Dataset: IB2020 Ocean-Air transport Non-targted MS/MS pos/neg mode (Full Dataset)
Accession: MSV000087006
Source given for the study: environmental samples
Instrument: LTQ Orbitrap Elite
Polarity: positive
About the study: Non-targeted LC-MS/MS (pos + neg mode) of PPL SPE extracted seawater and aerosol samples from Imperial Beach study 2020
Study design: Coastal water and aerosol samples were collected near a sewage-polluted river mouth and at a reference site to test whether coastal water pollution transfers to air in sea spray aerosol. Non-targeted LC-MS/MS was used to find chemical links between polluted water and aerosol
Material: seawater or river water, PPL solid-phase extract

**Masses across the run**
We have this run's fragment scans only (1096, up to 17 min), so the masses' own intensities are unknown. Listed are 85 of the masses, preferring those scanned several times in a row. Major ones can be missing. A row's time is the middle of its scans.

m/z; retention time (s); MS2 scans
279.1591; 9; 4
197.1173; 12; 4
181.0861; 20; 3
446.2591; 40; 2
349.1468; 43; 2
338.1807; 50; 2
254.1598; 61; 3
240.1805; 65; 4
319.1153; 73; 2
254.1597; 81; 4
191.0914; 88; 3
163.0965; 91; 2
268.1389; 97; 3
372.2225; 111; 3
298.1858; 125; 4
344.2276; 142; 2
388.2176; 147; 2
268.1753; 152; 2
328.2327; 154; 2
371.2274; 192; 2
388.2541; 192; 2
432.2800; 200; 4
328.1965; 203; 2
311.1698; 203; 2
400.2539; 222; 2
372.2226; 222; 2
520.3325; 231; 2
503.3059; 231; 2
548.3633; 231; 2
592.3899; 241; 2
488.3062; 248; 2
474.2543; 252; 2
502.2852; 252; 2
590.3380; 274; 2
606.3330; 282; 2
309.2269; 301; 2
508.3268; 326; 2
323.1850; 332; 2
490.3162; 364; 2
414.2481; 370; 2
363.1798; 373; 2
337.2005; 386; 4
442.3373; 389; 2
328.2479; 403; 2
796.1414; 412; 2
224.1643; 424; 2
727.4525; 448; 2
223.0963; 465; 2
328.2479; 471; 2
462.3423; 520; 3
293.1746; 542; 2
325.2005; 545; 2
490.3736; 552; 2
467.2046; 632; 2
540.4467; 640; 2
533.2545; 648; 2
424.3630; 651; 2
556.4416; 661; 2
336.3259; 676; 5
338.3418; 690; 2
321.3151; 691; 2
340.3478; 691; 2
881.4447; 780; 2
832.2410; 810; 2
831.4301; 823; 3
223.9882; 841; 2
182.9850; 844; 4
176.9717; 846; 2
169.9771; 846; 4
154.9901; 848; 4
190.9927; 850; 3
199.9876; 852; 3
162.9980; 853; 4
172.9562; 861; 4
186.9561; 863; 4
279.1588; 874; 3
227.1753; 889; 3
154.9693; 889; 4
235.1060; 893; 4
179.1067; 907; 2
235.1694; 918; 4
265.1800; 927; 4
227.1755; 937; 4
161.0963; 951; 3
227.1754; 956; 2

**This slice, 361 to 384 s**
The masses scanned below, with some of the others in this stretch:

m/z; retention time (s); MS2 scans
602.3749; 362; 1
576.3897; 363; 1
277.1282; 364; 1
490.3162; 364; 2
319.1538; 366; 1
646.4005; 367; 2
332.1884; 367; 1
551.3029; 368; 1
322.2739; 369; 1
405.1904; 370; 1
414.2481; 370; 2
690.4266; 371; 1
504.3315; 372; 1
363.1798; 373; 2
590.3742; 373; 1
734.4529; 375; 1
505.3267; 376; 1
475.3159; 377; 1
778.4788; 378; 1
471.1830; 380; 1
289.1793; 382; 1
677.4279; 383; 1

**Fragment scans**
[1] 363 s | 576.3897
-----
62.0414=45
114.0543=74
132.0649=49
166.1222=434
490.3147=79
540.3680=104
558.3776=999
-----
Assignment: Ion formula probably C33H54NO7+.
Peak assignments:
114.0543 = C5H8NO2+
132.0649 = C5H10NO3+
166.1222 = C10H16NO+
490.3147 = C28H44NO6+ (C5H10O lost)
558.3776 = C33H52NO6+ (H2O lost)

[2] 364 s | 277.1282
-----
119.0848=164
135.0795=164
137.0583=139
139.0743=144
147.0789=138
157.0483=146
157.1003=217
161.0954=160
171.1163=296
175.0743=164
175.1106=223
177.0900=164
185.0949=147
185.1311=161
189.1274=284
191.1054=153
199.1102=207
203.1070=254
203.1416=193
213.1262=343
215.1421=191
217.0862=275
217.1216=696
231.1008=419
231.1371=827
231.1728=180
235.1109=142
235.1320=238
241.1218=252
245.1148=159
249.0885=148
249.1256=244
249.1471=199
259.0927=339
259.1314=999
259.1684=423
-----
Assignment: Ion formula probably C12H21O7+. This scan alone may not settle the call.

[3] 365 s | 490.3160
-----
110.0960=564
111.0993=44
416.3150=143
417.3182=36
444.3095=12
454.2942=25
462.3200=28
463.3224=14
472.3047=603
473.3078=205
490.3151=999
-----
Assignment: Ion formula probably C28H44NO6+.
Peak assignments:
110.0960 = C7H12N+
416.3150 = C26H42NO3+ (C2H2O3 lost)
454.2942 = C28H40NO4+ (2 H2O lost)
462.3200 = C27H44NO5+ (CO lost)
472.3047 = C28H42NO5+ (H2O lost)
490.3151 = C28H44NO6+ (precursor)
Ranked candidates for C28H43NO6 [M+H]+:
Borrelidin, CC1CC(C)CC(C)C(O)C(C#N)=CC=CCC(C2CCCC2C(=O)O)OC(=O)CC(O)C(C)C1 18%
other 82%

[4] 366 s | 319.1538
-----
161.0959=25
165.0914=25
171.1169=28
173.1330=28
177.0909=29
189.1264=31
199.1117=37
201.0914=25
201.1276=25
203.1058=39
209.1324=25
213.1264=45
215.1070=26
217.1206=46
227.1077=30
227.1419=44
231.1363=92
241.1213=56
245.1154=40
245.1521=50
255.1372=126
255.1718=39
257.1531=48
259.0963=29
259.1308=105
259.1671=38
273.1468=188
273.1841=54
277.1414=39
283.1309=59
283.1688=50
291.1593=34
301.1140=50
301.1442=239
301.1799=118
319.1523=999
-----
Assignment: Ion C18H23O5+, likely [M+H]+ of C18H22O5; structure open.
Peak assignments:
161.0959 = C11H13O+
171.1169 = C13H15+
177.0909 = C11H13O2+
189.1264 = C13H17O+
199.1117 = C14H15O+
203.1058 = C13H15O2+
209.1324 = C16H17+
213.1264 = C15H17O+
217.1206 = C14H17O2+
227.1419 = C16H19O+ (C2H4O4 lost)
231.1363 = C15H19O2+ (C3H4O3 lost)
241.1213 = C16H17O2+ (C2H6O3 lost)
245.1154 = C15H17O3+ (C3H6O2 lost)
245.1521 = C16H21O2+ (C2H2O3 lost)
255.1372 = C17H19O2+ (CH2O2 + H2O lost)
257.1531 = C17H21O2+ (CH2O3 lost)
259.1308 = C16H19O3+ (C2H4O2 lost)
273.1468 = C17H21O3+ (CH2O2 lost)
277.1414 = C16H21O4+ (C2H2O lost)
283.1309 = C18H19O3+ (2 H2O lost)
319.1523 = C18H23O5+ (precursor)

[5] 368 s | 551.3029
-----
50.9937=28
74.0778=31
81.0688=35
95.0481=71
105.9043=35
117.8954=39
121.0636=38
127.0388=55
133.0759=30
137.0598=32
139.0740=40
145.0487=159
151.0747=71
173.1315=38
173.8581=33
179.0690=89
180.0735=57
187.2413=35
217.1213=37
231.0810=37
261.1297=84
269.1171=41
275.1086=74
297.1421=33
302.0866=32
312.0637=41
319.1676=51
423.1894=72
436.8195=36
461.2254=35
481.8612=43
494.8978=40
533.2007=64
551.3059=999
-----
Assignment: Small ions: 173.1315 C13H17+, 151.0747 C9H11O2+, 145.0487 C6H9O4+, 127.0388 C6H7O3+. No formula scored well. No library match.

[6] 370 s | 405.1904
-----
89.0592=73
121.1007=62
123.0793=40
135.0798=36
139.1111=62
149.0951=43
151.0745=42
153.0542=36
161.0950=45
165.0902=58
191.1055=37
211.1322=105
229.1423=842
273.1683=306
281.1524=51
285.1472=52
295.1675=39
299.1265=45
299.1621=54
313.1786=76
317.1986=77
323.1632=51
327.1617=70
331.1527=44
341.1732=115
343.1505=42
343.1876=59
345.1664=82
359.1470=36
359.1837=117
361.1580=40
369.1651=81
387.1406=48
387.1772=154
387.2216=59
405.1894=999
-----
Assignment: Ion C22H29O7+, likely [M+H]+ of C22H28O7; structure open.
Peak assignments:
89.0592 = C4H9O2+
121.1007 = C9H13+
123.0793 = C8H11O+
135.0798 = C9H11O+
139.1111 = C9H15O+
149.0951 = C10H13O+
151.0745 = C9H11O2+
153.0542 = C8H9O3+
161.0950 = C11H13O+
165.0902 = C10H13O2+
191.1055 = C12H15O2+
211.1322 = C12H19O3+
229.1423 = C12H21O4+
273.1683 = C14H25O5+
281.1524 = C19H21O2+
285.1472 = C18H21O3+
295.1675 = C20H23O2+
299.1265 = C18H19O4+
299.1621 = C19H23O3+
313.1786 = C20H25O3+ (C2H4O4 lost)
323.1632 = C21H23O3+
331.1527 = C19H23O5+ (C3H6O2 lost)
341.1732 = C21H25O4+ (CH2O2 + H2O lost)
359.1470 = C20H23O6+ (C2H6O lost)
359.1837 = C21H27O5+ (CH2O2 lost)
387.1772 = C22H27O6+ (H2O lost)
405.1894 = C22H29O7+ (precursor)

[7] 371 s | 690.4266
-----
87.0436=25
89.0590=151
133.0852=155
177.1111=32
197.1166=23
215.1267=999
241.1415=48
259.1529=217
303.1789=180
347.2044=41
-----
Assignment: Ion C31H64NO15+, likely [M+NH4]+ of C31H60O15; structure open.
Peak assignments:
89.0590 = C4H9O2+
133.0852 = C6H13O3+
215.1267 = C11H19O4+
241.1415 = C13H21O4+
259.1529 = C13H23O5+
303.1789 = C15H27O6+
347.2044 = C17H31O7+
Ranked candidates for C31H60O15 [M+NH4]+:
O=C(O)CCCCCCCC(=O)OCCOCCOCCOCCOCCOCCOCCOCCOCCOCCOCCO (in silico) 20%
other 80%

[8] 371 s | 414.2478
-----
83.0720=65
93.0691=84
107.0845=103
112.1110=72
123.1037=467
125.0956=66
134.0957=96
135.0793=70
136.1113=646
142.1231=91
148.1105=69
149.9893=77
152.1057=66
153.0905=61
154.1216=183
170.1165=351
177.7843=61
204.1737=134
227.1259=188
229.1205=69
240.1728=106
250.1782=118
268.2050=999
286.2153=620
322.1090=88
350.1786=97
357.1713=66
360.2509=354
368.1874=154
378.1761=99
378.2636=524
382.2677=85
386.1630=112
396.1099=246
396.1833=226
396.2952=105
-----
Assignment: Ion formula probably C21H36NO7+. This scan alone may not settle the call.
Peak assignments:
93.0691 = C7H9+
107.0845 = C8H11+
112.1110 = C7H14N+
125.0956 = C8H13O+
134.0957 = C9H12N+
135.0793 = C9H11O+
136.1113 = C9H14N+
148.1105 = C10H14N+
152.1057 = C9H14NO+
153.0905 = C9H13O2+
154.1216 = C9H16NO+
170.1165 = C9H16NO2+
204.1737 = C14H22N+
227.1259 = C12H19O4+
250.1782 = C15H24NO2+
268.2050 = C19H26N+
286.2153 = C19H28NO+

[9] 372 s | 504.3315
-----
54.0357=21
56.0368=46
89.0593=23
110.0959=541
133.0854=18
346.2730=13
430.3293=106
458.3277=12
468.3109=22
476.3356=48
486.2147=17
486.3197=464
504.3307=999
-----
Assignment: Composition C29H46NO6+; not identified further.
Peak assignments:
110.0959 = C7H12N+
430.3293 = C27H44NO3+ (C2H2O3 lost)
476.3356 = C28H46NO5+ (CO lost)
486.3197 = C29H44NO5+ (H2O lost)
504.3307 = C29H46NO6+ (precursor)

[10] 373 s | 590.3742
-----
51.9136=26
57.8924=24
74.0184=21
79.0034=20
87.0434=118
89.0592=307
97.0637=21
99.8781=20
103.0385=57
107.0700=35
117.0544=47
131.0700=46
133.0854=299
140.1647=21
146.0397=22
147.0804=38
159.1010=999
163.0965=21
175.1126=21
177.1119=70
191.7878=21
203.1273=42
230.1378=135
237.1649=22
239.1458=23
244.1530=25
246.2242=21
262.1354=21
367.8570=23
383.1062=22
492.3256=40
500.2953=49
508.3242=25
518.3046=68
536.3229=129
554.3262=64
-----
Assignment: Ion C26H56NO13+, likely [M+NH4]+ of C26H52O13; structure open. Likely class: Carboxylic acids and derivatives.
Peak assignments:
87.0434 = C4H7O2+
89.0592 = C4H9O2+
103.0385 = C4H7O3+
117.0544 = C5H9O3+
131.0700 = C6H11O3+
133.0854 = C6H13O3+
159.1010 = C8H15O3+
177.1119 = C8H17O4+
203.1273 = C10H19O4+
230.1378 = C11H20NO4+
Ranked candidates for C26H52O13 [M+NH4]+:
CCCCOC(=O)COCCOCCOCCOCCOCCOCCOCCOCCOCCOCCO (in silico) 14%
other 86%

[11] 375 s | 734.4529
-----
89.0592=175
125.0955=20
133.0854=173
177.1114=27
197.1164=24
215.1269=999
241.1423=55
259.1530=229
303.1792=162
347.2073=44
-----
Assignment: Ion C33H68NO16+, likely [M+NH4]+ of C33H64O16; structure open.
Peak assignments:
89.0592 = C4H9O2+
133.0854 = C6H13O3+
215.1269 = C11H19O4+
241.1423 = C13H21O4+
259.1530 = C13H23O5+
303.1792 = C15H27O6+

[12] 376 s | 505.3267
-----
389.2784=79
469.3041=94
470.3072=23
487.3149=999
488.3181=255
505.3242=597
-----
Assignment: Composition C28H45N2O6+; not identified further.
Peak assignments:
389.2784 = C23H37N2O3+
469.3041 = C28H41N2O4+ (2 H2O lost)
487.3149 = C28H43N2O5+ (H2O lost)
505.3242 = C28H45N2O6+ (precursor)

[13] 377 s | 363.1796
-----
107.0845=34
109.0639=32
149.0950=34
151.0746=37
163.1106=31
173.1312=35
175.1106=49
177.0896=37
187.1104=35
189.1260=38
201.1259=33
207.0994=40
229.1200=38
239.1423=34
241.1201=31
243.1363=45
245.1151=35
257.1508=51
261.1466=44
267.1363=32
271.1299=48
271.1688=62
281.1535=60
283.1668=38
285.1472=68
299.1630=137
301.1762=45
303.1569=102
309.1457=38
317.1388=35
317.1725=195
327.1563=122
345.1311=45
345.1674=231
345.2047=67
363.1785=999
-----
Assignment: Ion C20H27O6+, likely [M+H]+ of C20H26O6; structure open.
Peak assignments:
107.0845 = C8H11+
109.0639 = C7H9O+
149.0950 = C10H13O+
151.0746 = C9H11O2+
163.1106 = C11H15O+
173.1312 = C13H17+
175.1106 = C12H15O+
177.0896 = C11H13O2+
187.1104 = C13H15O+
189.1260 = C13H17O+
201.1259 = C14H17O+
239.1423 = C17H19O+
241.1201 = C16H17O2+
243.1363 = C16H19O2+
245.1151 = C15H17O3+
261.1466 = C16H21O3+
267.1363 = C18H19O2+
271.1688 = C18H23O2+ (C2H4O4 lost)
285.1472 = C18H21O3+ (C2H6O3 lost)
299.1630 = C19H23O3+ (CH2O2 + H2O lost)
303.1569 = C18H23O4+ (C2H4O2 lost)
317.1725 = C19H25O4+ (CH2O2 lost)
345.1674 = C20H25O5+ (H2O lost)
363.1785 = C20H27O6+ (precursor)

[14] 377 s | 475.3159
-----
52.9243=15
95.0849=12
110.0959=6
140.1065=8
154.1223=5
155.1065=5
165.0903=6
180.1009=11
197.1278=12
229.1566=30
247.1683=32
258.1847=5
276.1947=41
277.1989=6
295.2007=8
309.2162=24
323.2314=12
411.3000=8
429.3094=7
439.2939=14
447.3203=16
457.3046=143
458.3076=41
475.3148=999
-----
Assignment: Composition C27H43N2O5+; not identified further.
Peak assignments:
95.0849 = C7H11+
110.0959 = C7H12N+
140.1065 = C8H14NO+
165.0903 = C10H13O2+
180.1009 = C10H14NO2+
197.1278 = C10H17N2O2+
229.1566 = C16H21O+
247.1683 = C16H23O2+
276.1947 = C17H26NO2+
295.2007 = C16H27N2O3+
309.2162 = C17H29N2O3+
323.2314 = C18H31N2O3+
429.3094 = C26H41N2O3+ (CH2O2 lost)
439.2939 = C27H39N2O3+ (2 H2O lost)
447.3203 = C26H43N2O4+ (CO lost)
457.3046 = C27H41N2O4+ (H2O lost)
475.3148 = C27H43N2O5+ (precursor)

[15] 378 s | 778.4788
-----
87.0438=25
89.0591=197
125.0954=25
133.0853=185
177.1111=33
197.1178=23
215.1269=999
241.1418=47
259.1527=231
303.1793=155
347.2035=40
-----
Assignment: Ion C35H72NO17+, likely [M+NH4]+ of C35H68O17; structure open.
Peak assignments:
89.0591 = C4H9O2+
133.0853 = C6H13O3+
215.1269 = C11H19O4+
241.1418 = C13H21O4+
259.1527 = C13H23O5+
303.1793 = C15H27O6+
Ranked candidates for C35H68O17 [M+NH4]+:
O=C(O)CCCCCCCC(=O)OCCOCCOCCOCCOCCOCCOCCOCCOCCOCCOCCOCCOCCO (in silico) 22%
other 78%

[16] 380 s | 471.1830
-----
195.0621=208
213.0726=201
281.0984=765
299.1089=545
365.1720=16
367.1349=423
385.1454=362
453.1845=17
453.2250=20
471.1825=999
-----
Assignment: [M+Na]+ of C20H32O11, probably CC(O)CC(=O)OC(C)CC(=O)OC(C)CC(=O)OC(C)CC(=O)OC(C)CC(=O)O. Likely class: Carboxylic acids and derivatives.
Peak assignments:
195.0621 = C8H12NaO4+
213.0726 = C8H14NaO5+
281.0984 = C12H18NaO6+
299.1089 = C12H20NaO7+
367.1349 = C16H24NaO8+
385.1454 = C16H26NaO9+ (C4H6O2 lost)
471.1825 = C20H32NaO11+ (precursor)
Ranked candidates for C20H32O11 [M+Na]+:
CC(O)CC(=O)OC(C)CC(=O)OC(C)CC(=O)OC(C)CC(=O)OC(C)CC(=O)O 77%
other 23%

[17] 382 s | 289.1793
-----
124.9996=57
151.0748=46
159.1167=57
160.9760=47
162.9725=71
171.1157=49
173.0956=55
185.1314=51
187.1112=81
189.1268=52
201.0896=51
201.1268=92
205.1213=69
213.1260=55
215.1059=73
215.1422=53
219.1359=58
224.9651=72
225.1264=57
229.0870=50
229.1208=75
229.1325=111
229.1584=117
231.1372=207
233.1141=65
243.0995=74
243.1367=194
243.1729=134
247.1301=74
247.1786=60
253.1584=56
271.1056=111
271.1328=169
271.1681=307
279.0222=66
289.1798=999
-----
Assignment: Composition C18H25O3+; not identified further.
Peak assignments:
151.0748 = C9H11O2+
159.1167 = C12H15+
171.1157 = C13H15+
173.0956 = C12H13O+
185.1314 = C14H17+
187.1112 = C13H15O+
189.1268 = C13H17O+
201.0896 = C13H13O2+ (C5H12O lost)
201.1268 = C14H17O+ (C4H8O2 lost)
205.1213 = C13H17O2+ (C5H8O lost)
213.1260 = C15H17O+ (C3H8O2 lost)
215.1059 = C14H15O2+ (C4H10O lost)
215.1422 = C15H19O+ (C3H6O2 lost)
219.1359 = C14H19O2+ (C4H6O lost)
225.1264 = C16H17O+
229.1208 = C15H17O2+ (C3H8O lost)
229.1584 = C16H21O+ (C2H4O2 lost)
231.1372 = C15H19O2+ (C3H6O lost)
243.1367 = C16H19O2+ (C2H6O lost)
243.1729 = C17H23O+ (CH2O2 lost)
253.1584 = C18H21O+ (2 H2O lost)
271.1681 = C18H23O2+ (H2O lost)
289.1798 = C18H25O3+ (precursor)

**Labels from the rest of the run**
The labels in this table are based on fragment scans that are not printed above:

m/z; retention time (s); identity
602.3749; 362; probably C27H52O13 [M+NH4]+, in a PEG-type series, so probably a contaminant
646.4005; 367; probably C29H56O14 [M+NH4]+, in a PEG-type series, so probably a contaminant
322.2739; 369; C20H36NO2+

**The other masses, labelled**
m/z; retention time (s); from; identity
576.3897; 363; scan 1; tentatively C33H54NO7+
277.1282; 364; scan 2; tentatively C12H21O7+
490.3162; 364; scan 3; tentatively C28H44NO6+
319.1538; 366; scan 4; probably C18H22O5 [M+H]+
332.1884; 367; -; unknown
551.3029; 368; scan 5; unknown
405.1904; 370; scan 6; probably C22H28O7 [M+H]+
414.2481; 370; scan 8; tentatively C21H36NO7+
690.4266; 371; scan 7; probably C31H60O15 [M+NH4]+, in a PEG-type series, so probably a contaminant
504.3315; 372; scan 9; C29H46NO6+
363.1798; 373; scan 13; probably C20H26O6 [M+H]+
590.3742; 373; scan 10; probably C26H52O13 [M+NH4]+
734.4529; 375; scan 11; probably C33H64O16 [M+NH4]+, in a PEG-type series, so probably a contaminant
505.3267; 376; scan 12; C28H45N2O6+
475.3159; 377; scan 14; C27H43N2O5+
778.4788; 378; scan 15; probably C35H68O17 [M+NH4]+, in a PEG-type series, so probably a contaminant
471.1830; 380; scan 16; likely CC(O)CC(=O)OC(C)CC(=O)OC(C)CC(=O)OC(C)CC(=O)OC(C)CC(=O)O, C20H32O11 [M+Na]+
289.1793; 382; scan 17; C18H25O3+
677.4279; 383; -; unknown